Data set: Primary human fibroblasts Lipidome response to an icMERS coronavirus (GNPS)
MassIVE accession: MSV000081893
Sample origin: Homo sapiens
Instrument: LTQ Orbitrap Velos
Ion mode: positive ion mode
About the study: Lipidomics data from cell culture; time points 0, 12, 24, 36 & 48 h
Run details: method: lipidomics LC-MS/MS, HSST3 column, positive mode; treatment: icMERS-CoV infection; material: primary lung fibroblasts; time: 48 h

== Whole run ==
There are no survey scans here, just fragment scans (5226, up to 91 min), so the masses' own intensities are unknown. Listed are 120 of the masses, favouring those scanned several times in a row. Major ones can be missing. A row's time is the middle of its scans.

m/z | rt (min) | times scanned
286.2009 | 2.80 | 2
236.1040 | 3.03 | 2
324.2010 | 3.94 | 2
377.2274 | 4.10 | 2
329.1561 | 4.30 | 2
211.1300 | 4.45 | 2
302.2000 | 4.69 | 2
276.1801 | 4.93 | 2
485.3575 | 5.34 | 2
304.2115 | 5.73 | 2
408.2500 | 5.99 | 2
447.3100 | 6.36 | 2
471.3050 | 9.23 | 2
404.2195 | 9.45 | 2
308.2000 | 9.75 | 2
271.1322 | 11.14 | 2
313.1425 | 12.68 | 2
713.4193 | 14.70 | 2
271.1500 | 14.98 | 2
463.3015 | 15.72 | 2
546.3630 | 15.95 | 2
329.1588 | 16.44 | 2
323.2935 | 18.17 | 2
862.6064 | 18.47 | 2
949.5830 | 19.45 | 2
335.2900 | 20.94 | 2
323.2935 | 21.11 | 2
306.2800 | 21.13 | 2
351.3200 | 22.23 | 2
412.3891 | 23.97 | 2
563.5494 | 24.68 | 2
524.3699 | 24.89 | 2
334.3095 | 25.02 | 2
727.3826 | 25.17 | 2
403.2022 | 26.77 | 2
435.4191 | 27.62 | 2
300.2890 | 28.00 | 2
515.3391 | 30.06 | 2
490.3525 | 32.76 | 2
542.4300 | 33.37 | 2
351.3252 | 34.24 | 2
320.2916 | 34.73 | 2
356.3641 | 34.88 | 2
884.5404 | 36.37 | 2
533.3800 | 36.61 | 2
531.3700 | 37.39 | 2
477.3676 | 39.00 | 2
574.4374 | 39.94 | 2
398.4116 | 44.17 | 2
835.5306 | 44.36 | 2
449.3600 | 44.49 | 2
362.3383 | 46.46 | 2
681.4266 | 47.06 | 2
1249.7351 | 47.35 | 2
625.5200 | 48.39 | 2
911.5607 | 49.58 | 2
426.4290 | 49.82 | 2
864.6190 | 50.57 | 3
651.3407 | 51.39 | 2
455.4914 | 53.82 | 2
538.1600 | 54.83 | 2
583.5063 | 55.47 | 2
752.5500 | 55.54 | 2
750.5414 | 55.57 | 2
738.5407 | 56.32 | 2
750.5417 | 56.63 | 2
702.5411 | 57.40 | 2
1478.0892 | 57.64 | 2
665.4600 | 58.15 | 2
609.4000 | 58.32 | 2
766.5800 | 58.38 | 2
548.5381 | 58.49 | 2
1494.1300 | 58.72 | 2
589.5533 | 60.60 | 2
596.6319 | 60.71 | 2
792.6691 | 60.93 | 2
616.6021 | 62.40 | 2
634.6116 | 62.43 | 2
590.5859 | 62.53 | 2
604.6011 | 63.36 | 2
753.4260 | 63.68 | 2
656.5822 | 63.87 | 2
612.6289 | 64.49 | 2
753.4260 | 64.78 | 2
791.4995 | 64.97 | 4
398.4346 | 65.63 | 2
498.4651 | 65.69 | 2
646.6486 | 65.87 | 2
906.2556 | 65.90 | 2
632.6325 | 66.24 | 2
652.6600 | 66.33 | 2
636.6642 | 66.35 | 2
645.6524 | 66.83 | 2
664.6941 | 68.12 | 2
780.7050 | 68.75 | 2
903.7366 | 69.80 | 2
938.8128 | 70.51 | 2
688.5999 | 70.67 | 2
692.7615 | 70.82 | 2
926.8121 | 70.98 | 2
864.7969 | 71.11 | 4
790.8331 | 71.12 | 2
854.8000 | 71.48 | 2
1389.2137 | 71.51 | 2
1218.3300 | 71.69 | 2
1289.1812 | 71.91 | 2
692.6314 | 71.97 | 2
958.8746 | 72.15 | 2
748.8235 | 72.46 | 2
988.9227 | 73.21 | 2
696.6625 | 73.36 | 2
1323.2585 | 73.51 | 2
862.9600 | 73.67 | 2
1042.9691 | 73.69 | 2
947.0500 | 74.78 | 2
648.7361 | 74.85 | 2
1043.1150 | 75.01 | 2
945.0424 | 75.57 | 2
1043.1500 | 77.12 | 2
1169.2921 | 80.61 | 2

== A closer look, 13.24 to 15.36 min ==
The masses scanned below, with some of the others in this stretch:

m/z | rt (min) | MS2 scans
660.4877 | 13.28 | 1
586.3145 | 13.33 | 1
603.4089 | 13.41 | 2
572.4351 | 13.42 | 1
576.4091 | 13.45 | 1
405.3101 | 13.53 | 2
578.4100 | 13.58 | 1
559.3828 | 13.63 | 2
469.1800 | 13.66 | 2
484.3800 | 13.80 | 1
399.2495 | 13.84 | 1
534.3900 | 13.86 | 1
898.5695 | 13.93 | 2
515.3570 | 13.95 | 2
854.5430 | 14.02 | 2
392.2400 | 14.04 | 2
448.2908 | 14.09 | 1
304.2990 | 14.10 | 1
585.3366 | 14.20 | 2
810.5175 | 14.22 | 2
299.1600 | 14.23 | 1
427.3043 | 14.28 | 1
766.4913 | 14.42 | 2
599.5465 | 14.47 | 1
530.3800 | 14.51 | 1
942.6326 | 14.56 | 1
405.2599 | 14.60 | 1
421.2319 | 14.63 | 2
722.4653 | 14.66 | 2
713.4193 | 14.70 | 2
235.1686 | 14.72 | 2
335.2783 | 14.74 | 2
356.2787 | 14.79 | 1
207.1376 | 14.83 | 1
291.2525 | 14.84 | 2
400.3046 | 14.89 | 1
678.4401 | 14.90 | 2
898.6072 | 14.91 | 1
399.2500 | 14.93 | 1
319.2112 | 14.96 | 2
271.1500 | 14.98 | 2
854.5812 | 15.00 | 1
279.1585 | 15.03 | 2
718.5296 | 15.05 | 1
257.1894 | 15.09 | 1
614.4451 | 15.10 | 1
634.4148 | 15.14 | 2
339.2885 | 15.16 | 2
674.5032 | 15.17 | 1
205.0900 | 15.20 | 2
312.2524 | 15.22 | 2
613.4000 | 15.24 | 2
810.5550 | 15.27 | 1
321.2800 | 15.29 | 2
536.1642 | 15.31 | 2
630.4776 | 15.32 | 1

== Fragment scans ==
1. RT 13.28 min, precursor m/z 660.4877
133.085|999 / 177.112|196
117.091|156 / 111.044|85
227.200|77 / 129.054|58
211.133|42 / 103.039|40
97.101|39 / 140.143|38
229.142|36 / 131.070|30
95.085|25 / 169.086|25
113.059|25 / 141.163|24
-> [M+NH4]+ of C32H66O12; a weak lead is CCCCCCCCCCOCCOCCOCCOCCOCCOCCOCCOCCOCCOCCOCCO or something close to it. Likely class: Organooxygen compounds.
Assigned peaks: 227.200 C14H27O2+ | 211.133 C12H19O3+ | 177.112 C8H17O4+ | 133.085 C6H13O3+ | 129.054 C6H9O3+ | 117.091 C6H13O2+ | 111.044 C6H7O2+
Ranked candidates for C32H66O12 [M+NH4]+: CCCCCCCCCCOCCOCCOCCOCCOCCOCCOCCOCCOCCOCCOCCO, p=37% | CC(C)CCCCCCCOCCOCCOCCOCCOCCOCCOCCOCCOCCOCCOCCO, p=3% | not listed, p=60%

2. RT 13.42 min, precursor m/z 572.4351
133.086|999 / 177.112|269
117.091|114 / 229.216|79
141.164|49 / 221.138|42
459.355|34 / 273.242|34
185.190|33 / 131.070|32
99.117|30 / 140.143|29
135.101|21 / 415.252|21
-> [M+NH4]+ of C28H58O10; a weak lead is CCCCCCCCCCOCCOCCOCCOCCOCCOCCOCCOCCOCCO or something close to it. Likely class: Organooxygen compounds.
Assigned peaks: 229.216 C14H29O2+ | 221.138 C10H21O5+ | 177.112 C8H17O4+ | 141.164 C10H21+ | 133.086 C6H13O3+ | 117.091 C6H13O2+

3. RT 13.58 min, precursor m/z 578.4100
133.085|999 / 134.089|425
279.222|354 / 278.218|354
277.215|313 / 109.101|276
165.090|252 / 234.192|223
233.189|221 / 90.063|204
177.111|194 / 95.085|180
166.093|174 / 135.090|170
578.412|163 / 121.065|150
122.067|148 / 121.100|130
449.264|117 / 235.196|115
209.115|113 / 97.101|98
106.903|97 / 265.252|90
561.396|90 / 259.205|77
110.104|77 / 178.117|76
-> Fragments with one fitting formula: 121.100 C9H13+, 109.101 C8H13+, 97.101 C7H13+, 95.085 C7H11+.

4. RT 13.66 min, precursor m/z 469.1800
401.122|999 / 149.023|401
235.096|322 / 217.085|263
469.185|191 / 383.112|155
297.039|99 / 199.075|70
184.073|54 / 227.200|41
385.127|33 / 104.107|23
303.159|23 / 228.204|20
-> Ranked ion formulas (unconfirmed): C21H29N2O10+ 0.27.

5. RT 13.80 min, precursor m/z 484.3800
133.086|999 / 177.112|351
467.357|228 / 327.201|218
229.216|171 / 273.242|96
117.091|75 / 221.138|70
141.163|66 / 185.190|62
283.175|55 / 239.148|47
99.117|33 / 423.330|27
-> [M+NH4]+ of C24H50O8; a weak lead is CCCCCCCCCCOCCOCCOCCOCCOCCOCCOCCO or something close to it. Likely class: Organooxygen compounds.
Assigned peaks: 467.357 C24H51O8+ loss of NH3 | 327.201 C14H31O8+ | 283.175 C12H27O7+ | 239.148 C10H23O6+ | 229.216 C14H29O2+ | 221.138 C10H21O5+ | 185.190 C12H25O+ | 177.112 C8H17O4+ | 141.163 C10H21+ | 133.086 C6H13O3+ | 117.091 C6H13O2+

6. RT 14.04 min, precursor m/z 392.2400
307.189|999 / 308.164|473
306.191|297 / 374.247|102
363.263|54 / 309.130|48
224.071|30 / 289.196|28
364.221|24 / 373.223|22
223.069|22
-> Ranked ion formulas (unconfirmed): C22H34NO5+ 0.09.

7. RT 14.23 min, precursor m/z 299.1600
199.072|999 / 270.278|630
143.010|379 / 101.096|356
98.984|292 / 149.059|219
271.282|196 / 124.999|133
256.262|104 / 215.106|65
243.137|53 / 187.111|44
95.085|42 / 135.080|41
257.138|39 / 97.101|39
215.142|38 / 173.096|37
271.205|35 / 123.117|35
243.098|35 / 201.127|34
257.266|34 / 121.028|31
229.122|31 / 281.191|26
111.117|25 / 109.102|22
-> [M+H]+ of C12H27O6P; a weak lead is Bis(2-butoxyethyl) hydrogen phosphate, CCCCOCCOP(=O)(O)OCCOCCCC or something close to it. Likely class: Organic phosphoric acids and derivatives.
Assigned peaks: 199.072 C6H16O5P+ | 149.059 C9H9O2+ | 143.010 C2H8O5P+ | 135.080 C9H11O+ | 124.999 C2H6O4P+ | 101.096 C6H13O+ | 98.984 H4O4P+ | 95.085 C7H11+
Ranked candidates for C12H27O6P [M+H]+: Bis(2-butoxyethyl) hydrogen phosphate, CCCCOCCOP(=O)(O)OCCOCCCC, p=50% | bis(1-butoxyethyl) hydrogen phosphate, CCCCOC(C)OP(=O)(O)OC(C)OCCCC, p=3% | not listed, p=47%

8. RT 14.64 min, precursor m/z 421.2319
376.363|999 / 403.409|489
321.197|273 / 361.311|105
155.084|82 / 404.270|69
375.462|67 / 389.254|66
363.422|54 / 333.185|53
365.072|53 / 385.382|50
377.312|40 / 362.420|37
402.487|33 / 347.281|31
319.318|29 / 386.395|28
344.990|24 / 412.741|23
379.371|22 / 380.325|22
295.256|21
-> The ion is C18H39NaO7P+. This scan alone may not settle the call. Some main peaks are unassigned, so the spectrum may be mixed.

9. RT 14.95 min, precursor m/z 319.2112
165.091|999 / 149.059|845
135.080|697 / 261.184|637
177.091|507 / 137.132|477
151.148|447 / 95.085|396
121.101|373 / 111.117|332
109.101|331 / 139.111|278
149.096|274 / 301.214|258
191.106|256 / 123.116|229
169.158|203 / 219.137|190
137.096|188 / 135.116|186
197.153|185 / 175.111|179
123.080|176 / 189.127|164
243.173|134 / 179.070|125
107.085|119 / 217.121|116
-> Fragments with one fitting formula: 151.148 C11H19+, 137.132 C10H17+, 123.116 C9H15+, 111.117 C8H15+, 109.101 C8H13+, 107.085 C8H11+, 95.085 C7H11+. Ranked ion formulas (unconfirmed): C17H27N4O2+ 0.22.

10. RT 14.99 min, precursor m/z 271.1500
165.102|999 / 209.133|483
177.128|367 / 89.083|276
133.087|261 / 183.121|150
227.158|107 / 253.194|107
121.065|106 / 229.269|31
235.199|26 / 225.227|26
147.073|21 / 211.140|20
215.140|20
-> Fragments with one fitting formula: 133.087 C6H13O3+, 121.065 C8H9O+. Possible markers: 133.087 (polyethylene glycol unit).

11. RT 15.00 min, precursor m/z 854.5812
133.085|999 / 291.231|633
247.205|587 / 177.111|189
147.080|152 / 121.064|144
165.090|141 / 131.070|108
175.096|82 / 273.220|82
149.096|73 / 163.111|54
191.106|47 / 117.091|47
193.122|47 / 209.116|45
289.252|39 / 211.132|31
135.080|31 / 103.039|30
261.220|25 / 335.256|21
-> [M+NH4]+ of C43H80O15; a weak lead is CCCCCCCCCc1ccc(OCCOCCOCCOCCOCCOCCOCCOCCOCCOCCOCCOCCOCCOCCO)cc1 or something close to it.
Assigned peaks: 291.231 C19H31O2+ | 273.220 C19H29O+ | 247.205 C17H27O+ | 209.116 C12H17O3+ | 193.122 C12H17O2+ | 191.106 C12H15O2+ | 177.111 C8H17O4+ | 175.096 C8H15O4+ | 165.090 C10H13O2+ | 163.111 C11H15O+ | 149.096 C10H13O+ | 147.080 C10H11O+ | 133.085 C6H13O3+ | 131.070 C6H11O3+ | 121.064 C8H9O+ | 117.091 C6H13O2+
Ranked candidates for C43H80O15 [M+NH4]+: CCCCCCCCCc1ccc(OCCOCCOCCOCCOCCOCCOCCOCCOCCOCCOCCOCCOCCOCCO)cc1, p=15% | CCC(C)CCC(CC)c1ccc(OCCOCCOCCOCCOCCOCCOCCOCCOCCOCCOCCOCCOCCOCCO)cc1, p=4% | CCCCCCC(C)(C)c1ccc(OCCOCCOCCOCCOCCOCCOCCOCCOCCOCCOCCOCCOCCOCCO)cc1, p=3% | not listed, p=78%

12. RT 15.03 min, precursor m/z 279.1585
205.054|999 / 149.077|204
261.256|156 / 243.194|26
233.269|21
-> The ion is C16H23O4+. This scan alone may not settle the call. Some main peaks are unassigned, so the spectrum may be mixed.

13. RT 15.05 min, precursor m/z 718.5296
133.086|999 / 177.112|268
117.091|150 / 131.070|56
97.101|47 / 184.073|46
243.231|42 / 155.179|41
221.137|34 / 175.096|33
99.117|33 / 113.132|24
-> [M+NH4]+ of C35H72O13; a weak lead is CCCCCCCCCCCOCCOCCOCCOCCOCCOCCOCCOCCOCCOCCOCCOCCO or something close to it. Likely class: Organooxygen compounds.
Assigned peaks: 243.231 C15H31O2+ | 177.112 C8H17O4+ | 155.179 C11H23+ | 133.086 C6H13O3+ | 131.070 C6H11O3+ | 117.091 C6H13O2+ | 97.101 C7H13+
Ranked candidates for C35H72O13 [M+NH4]+: CCCCCCCCCCCOCCOCCOCCOCCOCCOCCOCCOCCOCCOCCOCCOCCO, p=43% | not listed, p=57%

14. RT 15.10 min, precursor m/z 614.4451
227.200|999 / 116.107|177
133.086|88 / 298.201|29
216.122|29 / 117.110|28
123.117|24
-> [M+NH4]+ of C30H60O11; a weak lead is CCCCCCCCCCCC(=O)OCCOCCOCCOCCOCCOCCOCCOCCOCCO or something close to it.
Assigned peaks: 227.200 C14H27O2+ | 133.086 C6H13O3+

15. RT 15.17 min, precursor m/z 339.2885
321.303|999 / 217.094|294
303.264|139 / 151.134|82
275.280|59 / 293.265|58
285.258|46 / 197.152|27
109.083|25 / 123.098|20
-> The ion is C21H39O3+. This scan alone may not settle the call. Some main peaks are unassigned, so the spectrum may be mixed.

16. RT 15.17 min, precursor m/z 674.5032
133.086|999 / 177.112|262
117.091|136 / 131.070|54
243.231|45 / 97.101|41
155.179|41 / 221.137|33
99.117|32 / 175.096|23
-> [M+NH4]+ of C33H68O12; a weak lead is CCCCCCCCCCCOCCOCCOCCOCCOCCOCCOCCOCCOCCOCCOCCO or something close to it. Likely class: Organooxygen compounds.
Assigned peaks: 243.231 C15H31O2+ | 177.112 C8H17O4+ | 155.179 C11H23+ | 133.086 C6H13O3+ | 131.070 C6H11O3+ | 117.091 C6H13O2+ | 97.101 C7H13+

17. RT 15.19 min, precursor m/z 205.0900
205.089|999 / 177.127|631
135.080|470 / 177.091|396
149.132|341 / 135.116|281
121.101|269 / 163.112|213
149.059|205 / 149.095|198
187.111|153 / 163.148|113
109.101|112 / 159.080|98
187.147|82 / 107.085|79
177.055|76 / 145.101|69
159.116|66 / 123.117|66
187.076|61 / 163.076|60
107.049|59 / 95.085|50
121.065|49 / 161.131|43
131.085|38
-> Ion formula probably C9H17O3S+. The call may need more than this one scan.

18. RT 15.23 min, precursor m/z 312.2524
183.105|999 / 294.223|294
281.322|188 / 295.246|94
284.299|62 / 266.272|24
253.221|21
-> Ion formula probably C18H34NO3+. This scan alone may not settle the call. Some main peaks are unassigned, so the spectrum may be mixed.

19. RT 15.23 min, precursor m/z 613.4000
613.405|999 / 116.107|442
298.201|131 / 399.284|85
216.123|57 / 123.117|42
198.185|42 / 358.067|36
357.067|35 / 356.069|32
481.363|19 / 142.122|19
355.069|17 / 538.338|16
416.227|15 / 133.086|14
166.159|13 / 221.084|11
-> Ion C32H57N2O9+, likely [M+H]+ of C32H56N2O9; structure open.
Assigned peaks: 613.405 C32H57N2O9+ (precursor) | 481.363 C27H49N2O5+ | 399.284 C21H39N2O5+ | 298.201 C16H28NO4+ | 216.123 C10H18NO4+ | 198.185 C12H24NO+ | 142.122 C8H16NO+ | 123.117 C9H15+ | 116.107 C6H14NO+

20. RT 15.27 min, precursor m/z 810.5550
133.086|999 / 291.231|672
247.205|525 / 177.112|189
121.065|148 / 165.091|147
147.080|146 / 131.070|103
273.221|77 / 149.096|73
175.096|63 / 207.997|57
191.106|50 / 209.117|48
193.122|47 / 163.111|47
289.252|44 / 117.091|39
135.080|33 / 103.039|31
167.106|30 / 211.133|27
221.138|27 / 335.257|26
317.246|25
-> [M+NH4]+ of C41H76O14; a weak lead is CCCCCCCCCc1ccc(OCCOCCOCCOCCOCCOCCOCCOCCOCCOCCOCCOCCOCCO)cc1 or something close to it.
Assigned peaks: 291.231 C19H31O2+ | 289.252 C20H33O+ | 273.221 C19H29O+ | 247.205 C17H27O+ | 209.117 C12H17O3+ | 193.122 C12H17O2+ | 191.106 C12H15O2+ | 177.112 C8H17O4+ | 175.096 C8H15O4+ | 165.091 C10H13O2+ | 163.111 C11H15O+ | 149.096 C10H13O+ | 147.080 C10H11O+ | 133.086 C6H13O3+ | 131.070 C6H11O3+ | 121.065 C8H9O+
Ranked candidates for C41H76O14 [M+NH4]+: CCCCCCCCCc1ccc(OCCOCCOCCOCCOCCOCCOCCOCCOCCOCCOCCOCCOCCO)cc1, p=28% | CCC(C)CCC(CC)c1ccc(OCCOCCOCCOCCOCCOCCOCCOCCOCCOCCOCCOCCOCCO)cc1, p=6% | CCCCCCC(C)(C)c1ccc(OCCOCCOCCOCCOCCOCCOCCOCCOCCOCCOCCOCCOCCO)cc1, p=5% | CCCCCC(C)(CC)c1ccc(OCCOCCOCCOCCOCCOCCOCCOCCOCCOCCOCCOCCOCCO)cc1, p=4% | not listed, p=57%

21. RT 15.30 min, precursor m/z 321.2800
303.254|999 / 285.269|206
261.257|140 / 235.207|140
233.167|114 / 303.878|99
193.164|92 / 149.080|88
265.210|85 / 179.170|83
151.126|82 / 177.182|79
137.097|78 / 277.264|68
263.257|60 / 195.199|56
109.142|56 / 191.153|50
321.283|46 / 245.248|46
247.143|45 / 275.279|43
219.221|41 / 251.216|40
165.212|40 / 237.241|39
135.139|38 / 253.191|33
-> The ion is C21H37O2+. This scan alone may not settle the call. Some main peaks are unassigned, so the spectrum may be mixed.

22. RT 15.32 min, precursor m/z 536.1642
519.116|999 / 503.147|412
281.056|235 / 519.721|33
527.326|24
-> Reads as siloxane background ion. This scan alone may not settle the call.

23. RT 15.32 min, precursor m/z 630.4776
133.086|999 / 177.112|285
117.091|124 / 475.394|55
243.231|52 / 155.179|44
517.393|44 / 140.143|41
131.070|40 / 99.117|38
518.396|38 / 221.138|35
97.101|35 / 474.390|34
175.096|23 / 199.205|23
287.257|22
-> Ion C31H68NO11+, likely [M+NH4]+ of C31H64O11; structure open. Likely class: Organooxygen compounds.
Assigned peaks: 243.231 C15H31O2+ | 177.112 C8H17O4+ | 155.179 C11H23+ | 133.086 C6H13O3+ | 131.070 C6H11O3+ | 117.091 C6H13O2+
Ranked candidates for C31H64O11 [M+NH4]+: CCCCCCCCCCCOCCOCCOCCOCCOCCOCCOCCOCCOCCOCCO, p=48% | CCCCCC(CCCCC)OCCOCCOCCOCCOCCOCCOCCOCCOCCOCCO, p=5% | not listed, p=47%

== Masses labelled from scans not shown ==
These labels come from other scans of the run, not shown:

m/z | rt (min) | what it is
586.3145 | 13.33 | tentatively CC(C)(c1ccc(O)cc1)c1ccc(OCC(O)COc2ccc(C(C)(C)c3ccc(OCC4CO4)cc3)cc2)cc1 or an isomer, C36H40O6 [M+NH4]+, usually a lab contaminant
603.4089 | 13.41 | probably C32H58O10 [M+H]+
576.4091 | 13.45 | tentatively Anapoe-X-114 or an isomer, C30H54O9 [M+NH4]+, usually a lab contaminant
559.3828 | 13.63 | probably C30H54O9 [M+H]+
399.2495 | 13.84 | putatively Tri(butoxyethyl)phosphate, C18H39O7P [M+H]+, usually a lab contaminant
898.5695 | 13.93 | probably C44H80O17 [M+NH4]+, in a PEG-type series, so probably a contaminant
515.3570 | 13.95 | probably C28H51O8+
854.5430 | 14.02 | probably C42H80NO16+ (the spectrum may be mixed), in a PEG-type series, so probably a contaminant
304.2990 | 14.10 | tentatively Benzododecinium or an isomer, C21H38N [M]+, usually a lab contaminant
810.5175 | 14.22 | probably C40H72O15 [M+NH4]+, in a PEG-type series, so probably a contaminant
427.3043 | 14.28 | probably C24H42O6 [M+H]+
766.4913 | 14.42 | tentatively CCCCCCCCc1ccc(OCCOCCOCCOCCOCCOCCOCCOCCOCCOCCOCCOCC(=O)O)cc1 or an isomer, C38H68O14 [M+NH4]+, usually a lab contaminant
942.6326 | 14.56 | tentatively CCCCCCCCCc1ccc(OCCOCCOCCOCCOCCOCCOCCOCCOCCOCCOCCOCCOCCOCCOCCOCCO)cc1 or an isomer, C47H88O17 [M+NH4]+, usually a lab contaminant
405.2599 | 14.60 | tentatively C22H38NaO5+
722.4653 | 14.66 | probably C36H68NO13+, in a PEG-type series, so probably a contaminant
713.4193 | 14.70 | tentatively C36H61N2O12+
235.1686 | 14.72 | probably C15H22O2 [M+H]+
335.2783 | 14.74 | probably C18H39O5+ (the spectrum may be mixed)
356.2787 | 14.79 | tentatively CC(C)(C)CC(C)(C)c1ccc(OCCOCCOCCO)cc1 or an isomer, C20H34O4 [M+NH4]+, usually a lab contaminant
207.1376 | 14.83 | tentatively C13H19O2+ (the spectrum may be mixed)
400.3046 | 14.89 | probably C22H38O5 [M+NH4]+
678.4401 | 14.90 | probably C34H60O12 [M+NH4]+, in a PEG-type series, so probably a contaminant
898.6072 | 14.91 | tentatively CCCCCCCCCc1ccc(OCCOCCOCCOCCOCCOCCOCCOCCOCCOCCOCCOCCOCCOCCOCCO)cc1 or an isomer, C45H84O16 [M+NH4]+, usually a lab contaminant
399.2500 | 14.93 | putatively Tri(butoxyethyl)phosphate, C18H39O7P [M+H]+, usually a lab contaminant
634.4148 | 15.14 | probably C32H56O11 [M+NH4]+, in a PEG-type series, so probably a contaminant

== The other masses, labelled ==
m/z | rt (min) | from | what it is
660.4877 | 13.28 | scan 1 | tentatively CCCCCCCCCCOCCOCCOCCOCCOCCOCCOCCOCCOCCOCCOCCO or an isomer, C32H66O12 [M+NH4]+, usually a lab contaminant
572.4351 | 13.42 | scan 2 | tentatively CCCCCCCCCCOCCOCCOCCOCCOCCOCCOCCOCCOCCO or an isomer, C28H58O10 [M+NH4]+, usually a lab contaminant
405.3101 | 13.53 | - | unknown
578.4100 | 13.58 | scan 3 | unknown
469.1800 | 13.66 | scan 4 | unknown
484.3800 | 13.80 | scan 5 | tentatively CCCCCCCCCCOCCOCCOCCOCCOCCOCCOCCO or an isomer, C24H50O8 [M+NH4]+, usually a lab contaminant
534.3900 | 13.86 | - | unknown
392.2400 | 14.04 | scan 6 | unknown
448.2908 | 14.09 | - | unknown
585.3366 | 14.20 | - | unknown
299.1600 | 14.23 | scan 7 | tentatively Bis(2-butoxyethyl) hydrogen phosphate or an isomer, C12H27O6P [M+H]+, usually a lab contaminant
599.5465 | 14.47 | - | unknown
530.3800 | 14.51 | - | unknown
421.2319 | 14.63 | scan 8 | probably C18H39NaO7P+ (the spectrum may be mixed)
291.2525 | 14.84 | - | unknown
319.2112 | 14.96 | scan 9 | unknown
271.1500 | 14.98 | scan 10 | unknown
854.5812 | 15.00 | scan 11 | tentatively CCCCCCCCCc1ccc(OCCOCCOCCOCCOCCOCCOCCOCCOCCOCCOCCOCCOCCOCCO)cc1 or an isomer, C43H80O15 [M+NH4]+, usually a lab contaminant
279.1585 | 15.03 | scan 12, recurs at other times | probably C16H23O4+ (the spectrum may be mixed) (perhaps background, or a peak's tail)
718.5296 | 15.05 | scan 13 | tentatively CCCCCCCCCCCOCCOCCOCCOCCOCCOCCOCCOCCOCCOCCOCCOCCO or an isomer, C35H72O13 [M+NH4]+, usually a lab contaminant
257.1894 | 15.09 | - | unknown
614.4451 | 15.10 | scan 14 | tentatively CCCCCCCCCCCC(=O)OCCOCCOCCOCCOCCOCCOCCOCCOCCO or an isomer, C30H60O11 [M+NH4]+, usually a lab contaminant
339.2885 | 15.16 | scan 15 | probably C21H39O3+ (the spectrum may be mixed)
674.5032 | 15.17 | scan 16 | tentatively CCCCCCCCCCCOCCOCCOCCOCCOCCOCCOCCOCCOCCOCCOCCO or an isomer, C33H68O12 [M+NH4]+, usually a lab contaminant
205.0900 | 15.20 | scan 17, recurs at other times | tentatively C9H17O3S+ (perhaps background, or a peak's tail)
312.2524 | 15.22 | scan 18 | tentatively C18H34NO3+ (the spectrum may be mixed)
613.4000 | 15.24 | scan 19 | probably C32H56N2O9 [M+H]+
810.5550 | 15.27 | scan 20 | tentatively CCCCCCCCCc1ccc(OCCOCCOCCOCCOCCOCCOCCOCCOCCOCCOCCOCCOCCO)cc1 or an isomer, C41H76O14 [M+NH4]+, usually a lab contaminant
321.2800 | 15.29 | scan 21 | probably C21H37O2+ (the spectrum may be mixed)
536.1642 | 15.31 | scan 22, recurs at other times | probably a siloxane background ion (perhaps background, or a peak's tail)
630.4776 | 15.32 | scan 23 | probably C31H64O11 [M+NH4]+